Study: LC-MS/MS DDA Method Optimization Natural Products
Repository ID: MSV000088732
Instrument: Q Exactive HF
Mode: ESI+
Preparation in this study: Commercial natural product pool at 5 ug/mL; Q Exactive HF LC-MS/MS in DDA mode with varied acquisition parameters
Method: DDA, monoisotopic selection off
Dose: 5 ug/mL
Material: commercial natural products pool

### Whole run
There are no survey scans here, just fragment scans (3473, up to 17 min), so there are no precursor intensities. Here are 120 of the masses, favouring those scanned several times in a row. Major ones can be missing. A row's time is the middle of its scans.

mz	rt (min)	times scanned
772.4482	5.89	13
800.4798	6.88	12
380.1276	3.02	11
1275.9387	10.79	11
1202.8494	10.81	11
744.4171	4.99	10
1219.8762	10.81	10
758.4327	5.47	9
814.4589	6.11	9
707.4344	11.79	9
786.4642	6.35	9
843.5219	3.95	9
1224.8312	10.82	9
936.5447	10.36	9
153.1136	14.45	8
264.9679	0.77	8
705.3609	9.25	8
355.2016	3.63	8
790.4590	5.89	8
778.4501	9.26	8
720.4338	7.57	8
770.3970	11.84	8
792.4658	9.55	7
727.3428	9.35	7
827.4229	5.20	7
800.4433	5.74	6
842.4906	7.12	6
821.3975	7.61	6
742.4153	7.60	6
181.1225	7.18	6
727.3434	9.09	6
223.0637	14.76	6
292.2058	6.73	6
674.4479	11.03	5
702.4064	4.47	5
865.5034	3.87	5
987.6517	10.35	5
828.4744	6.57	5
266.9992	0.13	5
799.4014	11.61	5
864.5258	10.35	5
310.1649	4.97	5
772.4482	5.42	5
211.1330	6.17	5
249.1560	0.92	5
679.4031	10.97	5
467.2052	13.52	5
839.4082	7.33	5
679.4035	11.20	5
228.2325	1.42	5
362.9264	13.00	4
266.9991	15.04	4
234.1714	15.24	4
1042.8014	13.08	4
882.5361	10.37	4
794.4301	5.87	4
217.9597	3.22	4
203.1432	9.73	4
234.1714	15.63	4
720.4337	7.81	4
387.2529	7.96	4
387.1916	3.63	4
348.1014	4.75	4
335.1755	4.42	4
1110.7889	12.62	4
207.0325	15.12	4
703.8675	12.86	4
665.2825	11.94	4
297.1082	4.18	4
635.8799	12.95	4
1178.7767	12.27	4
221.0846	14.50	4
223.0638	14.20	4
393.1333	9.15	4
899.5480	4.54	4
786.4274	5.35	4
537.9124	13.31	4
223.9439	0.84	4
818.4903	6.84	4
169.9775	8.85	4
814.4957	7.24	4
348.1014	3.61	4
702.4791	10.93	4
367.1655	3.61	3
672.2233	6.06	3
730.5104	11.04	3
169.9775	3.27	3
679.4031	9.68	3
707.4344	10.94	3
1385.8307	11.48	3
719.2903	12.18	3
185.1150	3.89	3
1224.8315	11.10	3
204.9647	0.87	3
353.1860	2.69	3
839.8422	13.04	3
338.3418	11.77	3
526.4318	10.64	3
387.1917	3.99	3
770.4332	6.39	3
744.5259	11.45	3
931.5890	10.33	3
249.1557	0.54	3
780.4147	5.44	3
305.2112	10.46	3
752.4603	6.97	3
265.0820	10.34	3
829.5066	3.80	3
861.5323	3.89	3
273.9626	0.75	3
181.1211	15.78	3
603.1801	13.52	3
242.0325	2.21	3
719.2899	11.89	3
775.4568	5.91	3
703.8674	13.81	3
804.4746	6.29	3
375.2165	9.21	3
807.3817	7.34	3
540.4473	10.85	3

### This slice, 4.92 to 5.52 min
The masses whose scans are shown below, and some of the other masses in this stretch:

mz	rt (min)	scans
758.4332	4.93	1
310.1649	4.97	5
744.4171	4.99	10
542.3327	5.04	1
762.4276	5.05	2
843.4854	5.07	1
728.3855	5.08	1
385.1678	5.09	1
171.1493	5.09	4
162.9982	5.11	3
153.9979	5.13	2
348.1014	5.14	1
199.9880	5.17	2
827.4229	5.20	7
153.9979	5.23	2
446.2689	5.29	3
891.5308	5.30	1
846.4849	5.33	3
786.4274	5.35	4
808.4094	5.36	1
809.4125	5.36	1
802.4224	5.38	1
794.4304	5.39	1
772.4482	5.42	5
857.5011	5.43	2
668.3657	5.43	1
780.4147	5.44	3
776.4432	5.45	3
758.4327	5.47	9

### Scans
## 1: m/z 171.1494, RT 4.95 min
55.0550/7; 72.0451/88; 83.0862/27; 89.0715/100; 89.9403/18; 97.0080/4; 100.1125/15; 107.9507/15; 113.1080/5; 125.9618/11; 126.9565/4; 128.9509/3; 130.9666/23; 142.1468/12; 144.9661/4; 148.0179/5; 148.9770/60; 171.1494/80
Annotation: [M+H]+ of C9H18N2O; a weak lead is 3-Cyclohexyl-1,1-dimethylurea, CN(C)C(=O)NC1CCCCC1 or something close to it.
Structure candidates for C9H18N2O [M+H]+, most likely first:
  3-Cyclohexyl-1,1-dimethylurea, CN(C)C(=O)NC1CCCCC1 0.47
  something else 0.53
Peak assignments:
  171.1494: C9H19N2O+ precursor
  113.1080: C6H13N2+ (loss of C3H6O)
  100.1125: C6H14N+ (loss of C3H5NO)
  89.0715: C3H9N2O+ (loss of C6H10)
  83.0862: C6H11+ (loss of C3H8N2O)
  72.0451: C3H6NO+ (loss of C6H13N)
  55.0550: C4H7+ (loss of C5H12N2O)

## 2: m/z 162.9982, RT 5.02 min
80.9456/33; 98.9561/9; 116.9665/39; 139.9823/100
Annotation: Reads as inorganic or metal-containing ion.

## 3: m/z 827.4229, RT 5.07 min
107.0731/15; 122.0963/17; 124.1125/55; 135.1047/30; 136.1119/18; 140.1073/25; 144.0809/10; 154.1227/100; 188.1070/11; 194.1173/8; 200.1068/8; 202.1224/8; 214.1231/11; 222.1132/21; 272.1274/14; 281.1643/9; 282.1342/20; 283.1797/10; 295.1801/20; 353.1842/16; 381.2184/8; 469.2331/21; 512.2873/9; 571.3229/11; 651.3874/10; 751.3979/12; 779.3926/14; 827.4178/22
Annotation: Ion C46H59N4O10+, likely [M+H]+ of C46H58N4O10; structure open.
Structure candidates for C46H58N4O10 [M+H]+, most likely first:
  CCC1(O)CC2CN(CCc3c([nH]c4ccccc34)C(C(=O)OC)(c3cc4c(cc3OC)N(C)C3C(O)(C(=O)OC)C(OC(C)=O)C5(CC)C=CC[N+]6([O-])CCC43C56)C2)C1 0.10
  CCC1(O)CC2CC(C(=O)OC)(c3cc4c(cc3OC)N(C)C3C(O)(C(=O)OC)C(OC(C)=O)C5(CC)C=CCN6CCC43C65)c3[nH]c4ccccc4c3CC[N+]([O-])(C2)C1 0.07
  CCC1(O)CC2CN(CCc3c([nH]c4ccccc34)C(C(=O)OC)(c3cc4c(cc3OC)N(C)C3C(O)(C(=O)OC)C(OC(=O)CO)C5(CC)C=CCN6CCC43C65)C2)C1 0.07
  something else 0.76
Peak assignments:
  827.4178: C46H59N4O10+ precursor
  751.3979: C45H55N2O8+ (loss of CH4N2O2)
  512.2873: C26H42NO9+
  469.2331: C26H33N2O6+
  381.2184: C23H29N2O3+
  353.1842: C18H27NO6+•
  295.1801: C19H23N2O+
  282.1342: C14H20NO5+
  272.1274: C14H16N4O2+•
  222.1132: C12H16NO3+
  214.1231: C14H16NO+
  202.1224: C13H16NO+
  200.1068: C13H14NO+
  194.1173: C11H16NO2+
  188.1070: C12H14NO+
  154.1227: C9H16NO+
  144.0809: C10H10N+
  140.1073: C8H14NO+
  136.1119: C9H14N+
  135.1047: C9H13N+•
  124.1125: C8H14N+
  122.0963: C8H12N+
  107.0731: C7H9N+•

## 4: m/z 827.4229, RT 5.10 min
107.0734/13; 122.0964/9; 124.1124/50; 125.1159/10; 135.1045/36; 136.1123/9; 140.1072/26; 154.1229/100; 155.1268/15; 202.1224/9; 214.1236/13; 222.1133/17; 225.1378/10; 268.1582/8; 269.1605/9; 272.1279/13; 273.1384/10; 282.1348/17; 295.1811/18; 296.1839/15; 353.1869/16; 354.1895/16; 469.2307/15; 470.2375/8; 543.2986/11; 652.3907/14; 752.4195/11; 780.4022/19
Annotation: Ion C46H59N4O10+, likely [M+H]+ of C46H58N4O10; structure open.
Structure candidates for C46H58N4O10 [M+H]+, most likely first:
  CCC1(O)CC2CN(CCc3c([nH]c4ccccc34)C(C(=O)OC)(c3cc4c(cc3OC)N(C)C3C(O)(C(=O)OC)C(OC(C)=O)C5(CC)C=CC[N+]6([O-])CCC43C56)C2)C1 0.12
  CCC1(O)CC2CN(CCc3c([nH]c4ccccc34)C(C(=O)OC)(c3cc4c(cc3OC)N(C)C3(O)C(O)(C(=O)OC)C(OC(C)=O)C5(CC)C=CCN6CCC43C65)C2)C1 0.04
  CCC1(O)CC2CN(CCc3c([nH]c4ccccc34)C(C(=O)OC)(c3c(OC)cc4c(c3O)C35CCN6CC=CC(CC)(C(OC(C)=O)C(O)(C(=O)OC)C3N4C)C65)C2)C1 0.03
  CCC1(O)CC2CC(C(=O)OC)(c3cc4c(cc3OC)N(C)C3C(O)(C(=O)OC)C(OC(C)=O)C5(CC)C=CCN6CCC43C65)c3[nH]c4ccccc4c3CC[N+]([O-])(C2)C1 0.03
  something else 0.78
Peak assignments:
  652.3907: C44H50N3O2+
  543.2986: C32H39N4O4+
  469.2307: C21H33N4O8+
  353.1869: C21H25N2O3+
  295.1811: C19H23N2O+
  282.1348: C14H20NO5+
  273.1384: C19H17N2+
  272.1279: C16H18NO3+
  222.1133: C12H16NO3+
  214.1236: C14H16NO+
  202.1224: C13H16NO+
  154.1229: C9H16NO+
  140.1072: C8H14NO+
  136.1123: C9H14N+
  135.1045: C9H13N+•
  124.1124: C8H14N+
  122.0964: C8H12N+
  107.0734: C7H9N+•

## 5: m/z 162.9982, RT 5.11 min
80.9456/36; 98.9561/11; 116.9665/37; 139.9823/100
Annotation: Reads as inorganic or metal-containing ion.

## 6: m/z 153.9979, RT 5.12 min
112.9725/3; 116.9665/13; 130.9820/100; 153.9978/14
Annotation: Reads as inorganic or metal-containing ion.

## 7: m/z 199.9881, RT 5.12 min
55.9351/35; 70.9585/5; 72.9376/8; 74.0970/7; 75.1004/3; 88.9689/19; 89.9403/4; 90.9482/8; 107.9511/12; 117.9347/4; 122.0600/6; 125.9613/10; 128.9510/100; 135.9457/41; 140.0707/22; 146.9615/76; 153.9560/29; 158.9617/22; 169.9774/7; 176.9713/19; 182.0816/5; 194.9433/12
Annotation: Reads as inorganic or metal-containing ion.

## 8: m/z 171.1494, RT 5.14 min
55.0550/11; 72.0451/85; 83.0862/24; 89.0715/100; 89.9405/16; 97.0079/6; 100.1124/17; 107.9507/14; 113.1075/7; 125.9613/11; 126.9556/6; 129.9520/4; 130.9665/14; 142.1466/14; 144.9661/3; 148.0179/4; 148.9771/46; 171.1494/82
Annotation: Ion C9H19N2O+, likely [M+H]+ of C9H18N2O; structure open.
Structure candidates for C9H18N2O [M+H]+, most likely first:
  3-Cyclohexyl-1,1-dimethylurea, CN(C)C(=O)NC1CCCCC1 0.48
  something else 0.52
Peak assignments:
  171.1494: C9H19N2O+ precursor
  113.1075: C6H13N2+ (loss of C3H6O)
  100.1124: C6H14N+ (loss of C3H5NO)
  89.0715: C3H9N2O+ (loss of C6H10)
  83.0862: C6H11+ (loss of C3H8N2O)
  72.0451: C3H6NO+ (loss of C6H13N)
  55.0550: C4H7+ (loss of C5H12N2O)

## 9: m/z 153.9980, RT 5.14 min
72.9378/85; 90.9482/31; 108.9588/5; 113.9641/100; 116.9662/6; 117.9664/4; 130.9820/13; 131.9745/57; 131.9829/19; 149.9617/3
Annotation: Reads as inorganic or metal-containing ion.

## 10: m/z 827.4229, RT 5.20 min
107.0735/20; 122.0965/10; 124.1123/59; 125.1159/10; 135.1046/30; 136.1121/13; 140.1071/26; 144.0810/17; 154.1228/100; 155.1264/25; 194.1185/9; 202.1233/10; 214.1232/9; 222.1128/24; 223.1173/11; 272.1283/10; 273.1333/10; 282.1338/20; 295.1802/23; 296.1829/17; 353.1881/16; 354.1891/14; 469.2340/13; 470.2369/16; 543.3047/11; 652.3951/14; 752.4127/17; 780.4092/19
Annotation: Ion C46H59N4O10+, likely [M+H]+ of C46H58N4O10; structure open.
Structure candidates for C46H58N4O10 [M+H]+, most likely first:
  CCC1(O)CC2CN(CCc3c([nH]c4ccccc34)C(C(=O)OC)(c3cc4c(cc3OC)N(C)C3C(O)(C(=O)OC)C(OC(C)=O)C5(CC)C=CC[N+]6([O-])CCC43C56)C2)C1 0.12
  CCC1(O)CC2CN(CCc3c([nH]c4ccccc34)C(C(=O)OC)(c3cc4c(cc3OC)N(C)C3(O)C(O)(C(=O)OC)C(OC(C)=O)C5(CC)C=CCN6CCC43C65)C2)C1 0.04
  CCC1(O)CC2CN(CCc3c([nH]c4ccccc34)C(C(=O)OC)(c3c(OC)cc4c(c3O)C35CCN6CC=CC(CC)(C(OC(C)=O)C(O)(C(=O)OC)C3N4C)C65)C2)C1 0.03
  CCC1(O)CC2CC(C(=O)OC)(c3cc4c(cc3OC)N(C)C3C(O)(C(=O)OC)C(OC(C)=O)C5(CC)C=CCN6CCC43C65)c3[nH]c4ccccc4c3CC[N+]([O-])(C2)C1 0.03
  something else 0.78
Peak assignments:
  780.4092: C45H56N4O8+•
  469.2340: C26H33N2O6+
  296.1829: C11H26N3O6+
  295.1802: C19H23N2O+
  282.1338: C14H20NO5+
  273.1333: C13H21O6+
  272.1283: C16H18NO3+
  222.1128: C12H16NO3+
  214.1232: C14H16NO+
  202.1233: C13H16NO+
  194.1185: C11H16NO2+
  154.1228: C9H16NO+
  144.0810: C10H10N+
  140.1071: C8H14NO+
  136.1121: C9H14N+
  135.1046: C9H13N+•
  124.1123: C8H14N+
  122.0965: C8H12N+
  107.0735: C7H9N+•

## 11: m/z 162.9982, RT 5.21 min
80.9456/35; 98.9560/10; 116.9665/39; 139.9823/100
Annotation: Reads as inorganic or metal-containing ion.

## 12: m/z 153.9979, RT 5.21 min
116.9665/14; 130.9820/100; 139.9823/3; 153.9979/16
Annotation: Reads as inorganic or metal-containing ion.

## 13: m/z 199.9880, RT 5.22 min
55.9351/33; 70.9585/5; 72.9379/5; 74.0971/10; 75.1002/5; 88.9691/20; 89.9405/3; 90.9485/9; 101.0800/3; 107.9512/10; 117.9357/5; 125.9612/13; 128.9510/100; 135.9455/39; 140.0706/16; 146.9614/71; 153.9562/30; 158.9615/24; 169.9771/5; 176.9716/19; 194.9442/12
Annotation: Reads as inorganic or metal-containing ion.

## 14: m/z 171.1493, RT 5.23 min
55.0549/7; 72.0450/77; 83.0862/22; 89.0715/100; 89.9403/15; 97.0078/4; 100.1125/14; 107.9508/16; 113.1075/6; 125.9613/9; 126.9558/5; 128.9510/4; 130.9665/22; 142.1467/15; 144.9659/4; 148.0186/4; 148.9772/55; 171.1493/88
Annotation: [M+H]+ of C9H18N2O; a weak lead is 3-Cyclohexyl-1,1-dimethylurea, CN(C)C(=O)NC1CCCCC1 or something close to it.
Structure candidates for C9H18N2O [M+H]+, most likely first:
  3-Cyclohexyl-1,1-dimethylurea, CN(C)C(=O)NC1CCCCC1 0.47
  something else 0.53
Peak assignments:
  171.1493: C9H19N2O+ precursor
  113.1075: C6H13N2+ (loss of C3H6O)
  100.1125: C6H14N+ (loss of C3H5NO)
  89.0715: C3H9N2O+ (loss of C6H10)
  83.0862: C6H11+ (loss of C3H8N2O)
  72.0450: C3H6NO+ (loss of C6H13N)
  55.0549: C4H7+ (loss of C5H12N2O)

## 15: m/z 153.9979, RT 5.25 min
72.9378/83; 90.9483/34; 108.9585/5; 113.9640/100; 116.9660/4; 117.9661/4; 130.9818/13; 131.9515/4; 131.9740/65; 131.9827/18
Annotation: Reads as inorganic or metal-containing ion.

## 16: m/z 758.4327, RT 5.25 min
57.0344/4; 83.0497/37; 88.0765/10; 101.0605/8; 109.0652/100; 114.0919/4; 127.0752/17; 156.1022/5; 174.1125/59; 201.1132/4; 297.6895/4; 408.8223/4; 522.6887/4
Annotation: Tentatively Leucomycin A7, CCC(=O)OC1C(C)OC(OC2C(C)OC(OC3C(CC=O)CC(C)C(O)C=CC=CCC(C)OC(=O)CC(O)C3OC)C(O)C2N(C)C)CC1(C)O (C38H63NO14, [M+H]+).
Structure candidates for C38H63NO14 [M+H]+, most likely first:
  Leucomycin A7, CCC(=O)OC1C(C)OC(OC2C(C)OC(OC3C(CC=O)CC(C)C(O)C=CC=CCC(C)OC(=O)CC(O)C3OC)C(O)C2N(C)C)CC1(C)O 0.67
  something else 0.33
Peak assignments:
  201.1132: C10H17O4+
  174.1125: C8H16NO3+
  156.1022: C8H14NO2+
  127.0752: C7H11O2+
  109.0652: C7H9O+
  101.0605: C5H9O2+
  88.0765: C4H10NO+
  83.0497: C5H7O+

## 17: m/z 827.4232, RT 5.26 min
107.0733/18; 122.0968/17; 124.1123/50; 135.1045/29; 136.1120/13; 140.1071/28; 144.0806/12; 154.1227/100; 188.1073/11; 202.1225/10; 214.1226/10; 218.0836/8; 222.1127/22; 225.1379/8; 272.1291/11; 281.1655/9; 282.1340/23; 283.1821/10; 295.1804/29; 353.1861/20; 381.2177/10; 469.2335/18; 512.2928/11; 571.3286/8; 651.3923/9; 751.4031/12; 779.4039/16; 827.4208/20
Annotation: Ion C46H59N4O10+, likely [M+H]+ of C46H58N4O10; structure open.
Structure candidates for C46H58N4O10 [M+H]+, most likely first:
  CCC1(O)CC2CN(CCc3c([nH]c4ccccc34)C(C(=O)OC)(c3cc4c(cc3OC)N(C)C3C(O)(C(=O)OC)C(OC(C)=O)C5(CC)C=CC[N+]6([O-])CCC43C56)C2)C1 0.10
  CCC1(O)CC2CC(C(=O)OC)(c3cc4c(cc3OC)N(C)C3C(O)(C(=O)OC)C(OC(C)=O)C5(CC)C=CCN6CCC43C65)c3[nH]c4ccccc4c3CC[N+]([O-])(C2)C1 0.07
  CCC1(O)CC2CN(CCc3c([nH]c4ccccc34)C(C(=O)OC)(c3cc4c(cc3OC)N(C)C3C(O)(C(=O)OC)C(OC(=O)CO)C5(CC)C=CCN6CCC43C65)C2)C1 0.07
  something else 0.76
Peak assignments:
  827.4208: C46H59N4O10+ precursor
  779.4039: C45H55N4O8+ (loss of CH4O2)
  651.3923: C40H51N4O4+ (loss of C6H8O6)
  512.2928: C32H38N3O3+
  469.2335: C26H33N2O6+
  381.2177: C23H29N2O3+
  353.1861: C21H25N2O3+
  295.1804: C19H23N2O+
  282.1340: C14H20NO5+
  281.1655: C18H21N2O+
  272.1291: C16H18NO3+
  222.1127: C12H16NO3+
  214.1226: C14H16NO+
  202.1225: C13H16NO+
  188.1073: C12H14NO+
  154.1227: C9H16NO+
  144.0806: C10H10N+
  140.1071: C8H14NO+
  136.1120: C9H14N+
  135.1045: C9H13N+•
  124.1123: C8H14N+
  122.0968: C8H12N+
  107.0733: C7H9N+•

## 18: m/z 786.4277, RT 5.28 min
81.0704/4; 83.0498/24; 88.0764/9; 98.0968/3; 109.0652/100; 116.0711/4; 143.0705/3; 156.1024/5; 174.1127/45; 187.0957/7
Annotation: Ion C39H64NO15+, likely [M+H]+ of C39H63NO15; structure open.
Peak assignments:
  174.1127: C8H16NO3+
  156.1024: C8H14NO2+
  109.0652: C7H9O+
  88.0764: C4H10NO+
  83.0498: C5H7O+
  81.0704: C6H9+

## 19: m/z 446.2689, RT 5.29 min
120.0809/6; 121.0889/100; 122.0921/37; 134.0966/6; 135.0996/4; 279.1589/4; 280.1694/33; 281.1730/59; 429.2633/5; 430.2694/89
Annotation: Best ion formula, uncertain: C29H36NO3+. This scan alone may not settle the call. Much of the strong signal is not assigned to this ion.

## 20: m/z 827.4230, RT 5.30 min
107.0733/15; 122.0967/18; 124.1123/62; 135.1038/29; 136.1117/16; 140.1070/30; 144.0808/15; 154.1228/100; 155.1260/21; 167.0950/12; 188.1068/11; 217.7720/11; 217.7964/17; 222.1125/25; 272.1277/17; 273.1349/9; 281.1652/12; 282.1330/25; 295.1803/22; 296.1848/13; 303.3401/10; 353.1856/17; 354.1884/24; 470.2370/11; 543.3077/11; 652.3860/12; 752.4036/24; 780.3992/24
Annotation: Ion C46H59N4O10+, likely [M+H]+ of C46H58N4O10; structure open.
Structure candidates for C46H58N4O10 [M+H]+, most likely first:
  CCC1(O)CC2CN(CCc3c([nH]c4ccccc34)C(C(=O)OC)(c3cc4c(cc3OC)N(C)C3C(O)(C(=O)OC)C(OC(C)=O)C5(CC)C=CC[N+]6([O-])CCC43C56)C2)C1 0.12
  CCC1(O)CC2CN(CCc3c([nH]c4ccccc34)C(C(=O)OC)(c3cc4c(cc3OC)N(C)C3(O)C(O)(C(=O)OC)C(OC(C)=O)C5(CC)C=CCN6CCC43C65)C2)C1 0.04
  CCC1(O)CC2CN(CCc3c([nH]c4ccccc34)C(C(=O)OC)(c3c(OC)cc4c(c3O)C35CCN6CC=CC(CC)(C(OC(C)=O)C(O)(C(=O)OC)C3N4C)C65)C2)C1 0.03
  CCC1(O)CC2CC(C(=O)OC)(c3cc4c(cc3OC)N(C)C3C(O)(C(=O)OC)C(OC(C)=O)C5(CC)C=CCN6CCC43C65)c3[nH]c4ccccc4c3CC[N+]([O-])(C2)C1 0.03
  something else 0.78
Peak assignments:
  752.4036: C45H56N2O8+•
  652.3860: C38H54NO8+ (loss of C8H5N3O2)
  543.3077: C30H43N2O7+
  354.1884: C13H28N3O8+
  353.1856: C21H25N2O3+
  296.1848: C14H24N4O3+•
  295.1803: C19H23N2O+
  282.1330: C12H18N4O4+•
  281.1652: C18H21N2O+
  273.1349: C14H17N4O2+
  272.1277: C14H16N4O2+•
  222.1125: C12H16NO3+
  188.1068: C12H14NO+
  167.0950: C9H13NO2+•
  154.1228: C9H16NO+
  144.0808: C10H10N+
  140.1070: C8H14NO+
  136.1117: C9H14N+
  135.1038: C9H13N+•
  124.1123: C8H14N+
  122.0967: C8H12N+
  107.0733: C7H9N+•

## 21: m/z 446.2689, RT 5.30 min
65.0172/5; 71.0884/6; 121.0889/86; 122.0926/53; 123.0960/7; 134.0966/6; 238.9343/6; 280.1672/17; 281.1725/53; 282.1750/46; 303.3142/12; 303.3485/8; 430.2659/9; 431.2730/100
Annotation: Best ion formula, uncertain: C29H36NO3+. This scan alone may not settle the call. Much of the strong signal is not assigned to this ion.

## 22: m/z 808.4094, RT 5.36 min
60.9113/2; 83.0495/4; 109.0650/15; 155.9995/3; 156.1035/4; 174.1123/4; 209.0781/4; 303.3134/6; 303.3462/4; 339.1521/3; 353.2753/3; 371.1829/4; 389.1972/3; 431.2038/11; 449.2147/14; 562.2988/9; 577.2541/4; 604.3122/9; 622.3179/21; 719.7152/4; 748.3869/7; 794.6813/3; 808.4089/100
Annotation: Comes out with scan 18, and together they fit one molecule, C39H63NO15, as [M+H]+ there and [M+Na]+ here. [M+Na]+ of C39H63NO15; a weak lead is Leucomycin A8, COC1C(OC(C)=O)CC(=O)OC(C)CC=CC=CC(O)C(C)CC(CC=O)C1OC1OC(C)C(OC2CC(C)(O)C(OC(C)=O)C(C)O2)C(N(C)C)C1O or something close to it. Likely class: Carboxylic acids and derivatives.
Structure candidates for C39H63NO15 [M+Na]+, most likely first:
  Leucomycin A8, COC1C(OC(C)=O)CC(=O)OC(C)CC=CC=CC(O)C(C)CC(CC=O)C1OC1OC(C)C(OC2CC(C)(O)C(OC(C)=O)C(C)O2)C(N(C)C)C1O 0.25
  COC1C(O)CC(=O)OC(C)CC=CC=CC(OC(C)=O)C(C)CC(CC=O)C1OC1OC(C)C(OC2CC(C)(O)C(OC(C)=O)C(C)O2)C(N(C)C)C1O 0.15
  COC1C(OC(C)=O)CC(=O)OC(C)CC=CC=CC(O)C(C)CC(CC=O)C1OC1OC(C)C(OC2CC(C)(OC(C)=O)C(O)C(C)O2)C(N(C)C)C1O 0.12
  something else 0.48
Peak assignments:
  808.4089: C39H63NNaO15+ precursor
  562.2988: C28H45NNaO9+
  449.2147: C22H34NaO8+
  431.2038: C22H32NaO7+
  389.1972: C22H29O6+
  371.1829: C20H28NaO5+
  209.0781: C9H14NaO4+
  174.1123: C8H16NO3+
  109.0650: C7H9O+
  83.0495: C5H7O+

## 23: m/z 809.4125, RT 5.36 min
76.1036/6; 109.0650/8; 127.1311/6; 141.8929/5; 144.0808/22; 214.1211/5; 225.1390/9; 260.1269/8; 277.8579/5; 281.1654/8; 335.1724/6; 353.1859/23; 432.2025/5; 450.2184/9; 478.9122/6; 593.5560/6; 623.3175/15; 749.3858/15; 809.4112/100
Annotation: Ion C46H57N4O9+, likely [M+H]+ of C46H56N4O9; structure open.
Structure candidates for C46H56N4O9 [M+H]+, most likely first:
  Leurosine, CCC12CN3CCc4c([nH]c5ccccc45)C(C(=O)OC)(c4cc5c(cc4OC)N(C)C4C(O)(C(=O)OC)C(OC(C)=O)C6(CC)C=CCN7CCC54C76)CC(C3)C1O2 0.28
  CCC1(O)CN2CCc3c([nH]c4ccccc34)C1C(C=C(C(=O)OC)c1cc3c(cc1OC)N(C)C1C(O)(C(=O)OC)C(OC(C)=O)C4(CC)C=CCN5CCC31C54)C2 0.06
  CCC1(O)CN2CCC34C(=Nc5ccccc53)C(C(=O)OC)(c3cc5c(cc3OC)N(C)C3C(O)(C(=O)OC)C(OC(C)=O)C6(CC)C=CCN7CCC53C76)CC(C2)C14 0.05
  Catharanthamine, CCC12CC3CN(CCc4c([nH]c5ccccc45)C(C(=O)OC)(c4cc5c(cc4OC)N(C)C4C(O)(C(=O)OC)C(OC(C)=O)C6(CC)C=CCN7CCC54C76)C3O1)C2 0.05
  CCC1=CC2CC(C(=O)OC)(c3cc4c(cc3OC)N(C)C3C(O)(C(=O)OC)C(OC(C)=O)C5(CC)C=CCN6CCC43C65)c3[nH]c4ccccc4c3CCN(C1)C2O 0.04
  something else 0.52
Peak assignments:
  809.4112: C46H57N4O9+ precursor
  623.3175: C43H43O4+
  450.2184: C29H28N3O2+
  432.2025: C23H30NO7+
  353.1859: C21H25N2O3+
  335.1724: C16H23N4O4+
  281.1654: C18H21N2O+
  225.1390: C15H17N2+
  144.0808: C10H10N+
  109.0650: C7H9O+

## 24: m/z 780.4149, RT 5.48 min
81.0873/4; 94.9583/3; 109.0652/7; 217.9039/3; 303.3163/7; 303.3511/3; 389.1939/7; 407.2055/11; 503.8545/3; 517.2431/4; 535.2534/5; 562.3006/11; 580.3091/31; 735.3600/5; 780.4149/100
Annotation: This mass peaks at the same time as that of scan 16, and together they fit one molecule, C38H63NO14, as [M+H]+ there and [M+Na]+ here. Tentatively Leucomycin A7, CCC(=O)OC1C(C)OC(OC2C(C)OC(OC3C(CC=O)CC(C)C(O)C=CC=CCC(C)OC(=O)CC(O)C3OC)C(O)C2N(C)C)CC1(C)O (C38H63NO14, [M+Na]+).
Structure candidates for C38H63NO14 [M+Na]+, most likely first:
  Leucomycin A7, CCC(=O)OC1C(C)OC(OC2C(C)OC(OC3C(CC=O)CC(C)C(O)C=CC=CCC(C)OC(=O)CC(O)C3OC)C(O)C2N(C)C)CC1(C)O 0.69
  something else 0.31
Peak assignments:
  780.4149: C38H63NNaO14+ precursor
  580.3091: C28H47NNaO10+
  517.2431: C26H38NaO9+
  407.2055: C20H32NaO7+
  389.1939: C20H30NaO6+
  109.0652: C7H9O+

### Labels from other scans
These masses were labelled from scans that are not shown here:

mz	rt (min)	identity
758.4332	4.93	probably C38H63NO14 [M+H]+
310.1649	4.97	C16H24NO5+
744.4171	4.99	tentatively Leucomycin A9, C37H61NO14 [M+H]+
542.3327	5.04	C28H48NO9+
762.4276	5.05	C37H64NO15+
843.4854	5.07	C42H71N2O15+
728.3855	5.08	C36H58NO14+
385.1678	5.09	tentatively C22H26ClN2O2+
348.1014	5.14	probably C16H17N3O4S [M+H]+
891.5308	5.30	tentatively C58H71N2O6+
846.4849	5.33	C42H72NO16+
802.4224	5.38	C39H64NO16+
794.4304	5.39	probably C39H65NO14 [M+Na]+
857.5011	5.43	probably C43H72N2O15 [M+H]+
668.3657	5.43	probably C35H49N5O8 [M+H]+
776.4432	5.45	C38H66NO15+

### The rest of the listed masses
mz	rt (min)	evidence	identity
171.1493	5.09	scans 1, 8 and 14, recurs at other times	tentatively 3-Cyclohexyl-1,1-dimethylurea or an isomer, C9H18N2O [M+H]+ (perhaps background, or a peak's tail)
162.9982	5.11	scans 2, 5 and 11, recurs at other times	probably an inorganic or metal-containing ion (perhaps background, or a peak's tail)
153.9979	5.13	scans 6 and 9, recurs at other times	probably an inorganic or metal-containing ion (perhaps background, or a peak's tail)
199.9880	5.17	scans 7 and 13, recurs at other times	probably an inorganic or metal-containing ion (perhaps background, or a peak's tail)
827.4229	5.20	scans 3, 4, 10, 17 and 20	probably C46H58N4O10 [M+H]+
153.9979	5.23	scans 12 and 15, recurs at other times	probably an inorganic or metal-containing ion (perhaps background, or a peak's tail)
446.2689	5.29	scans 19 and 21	tentatively C29H36NO3+ (the spectrum may be mixed)
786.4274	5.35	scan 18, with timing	probably [M+H]+ of the molecule that gives 808.4094 (tentatively Leucomycin A8 or an isomer)
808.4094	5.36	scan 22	tentatively Leucomycin A8 or an isomer, C39H63NO15 [M+Na]+
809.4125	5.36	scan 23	probably C46H56N4O9 [M+H]+
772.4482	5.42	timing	probably [M+H]+ of the molecule that gives 794.4304 (C39H65NO14)
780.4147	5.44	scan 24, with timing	probably [M+Na]+ of the molecule that gives 758.4327 (tentatively Leucomycin A7)
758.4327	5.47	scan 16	tentatively Leucomycin A7, C38H63NO14 [M+H]+

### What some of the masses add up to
- At 5.36 min, 2 masses probably come from one molecule, tentatively Leucomycin A8 or an isomer (C39H63NO15): 808.4094 [M+Na]+ and 786.4274 [M+H]+.
- At 5.39 min, 2 masses probably come from one molecule, C39H65NO14: 794.4304 [M+Na]+ and 772.4482 [M+H]+.
- At 5.47 min, 2 masses probably come from one molecule, tentatively Leucomycin A7 (C38H63NO14): 758.4327 [M+H]+ and 780.4147 [M+Na]+.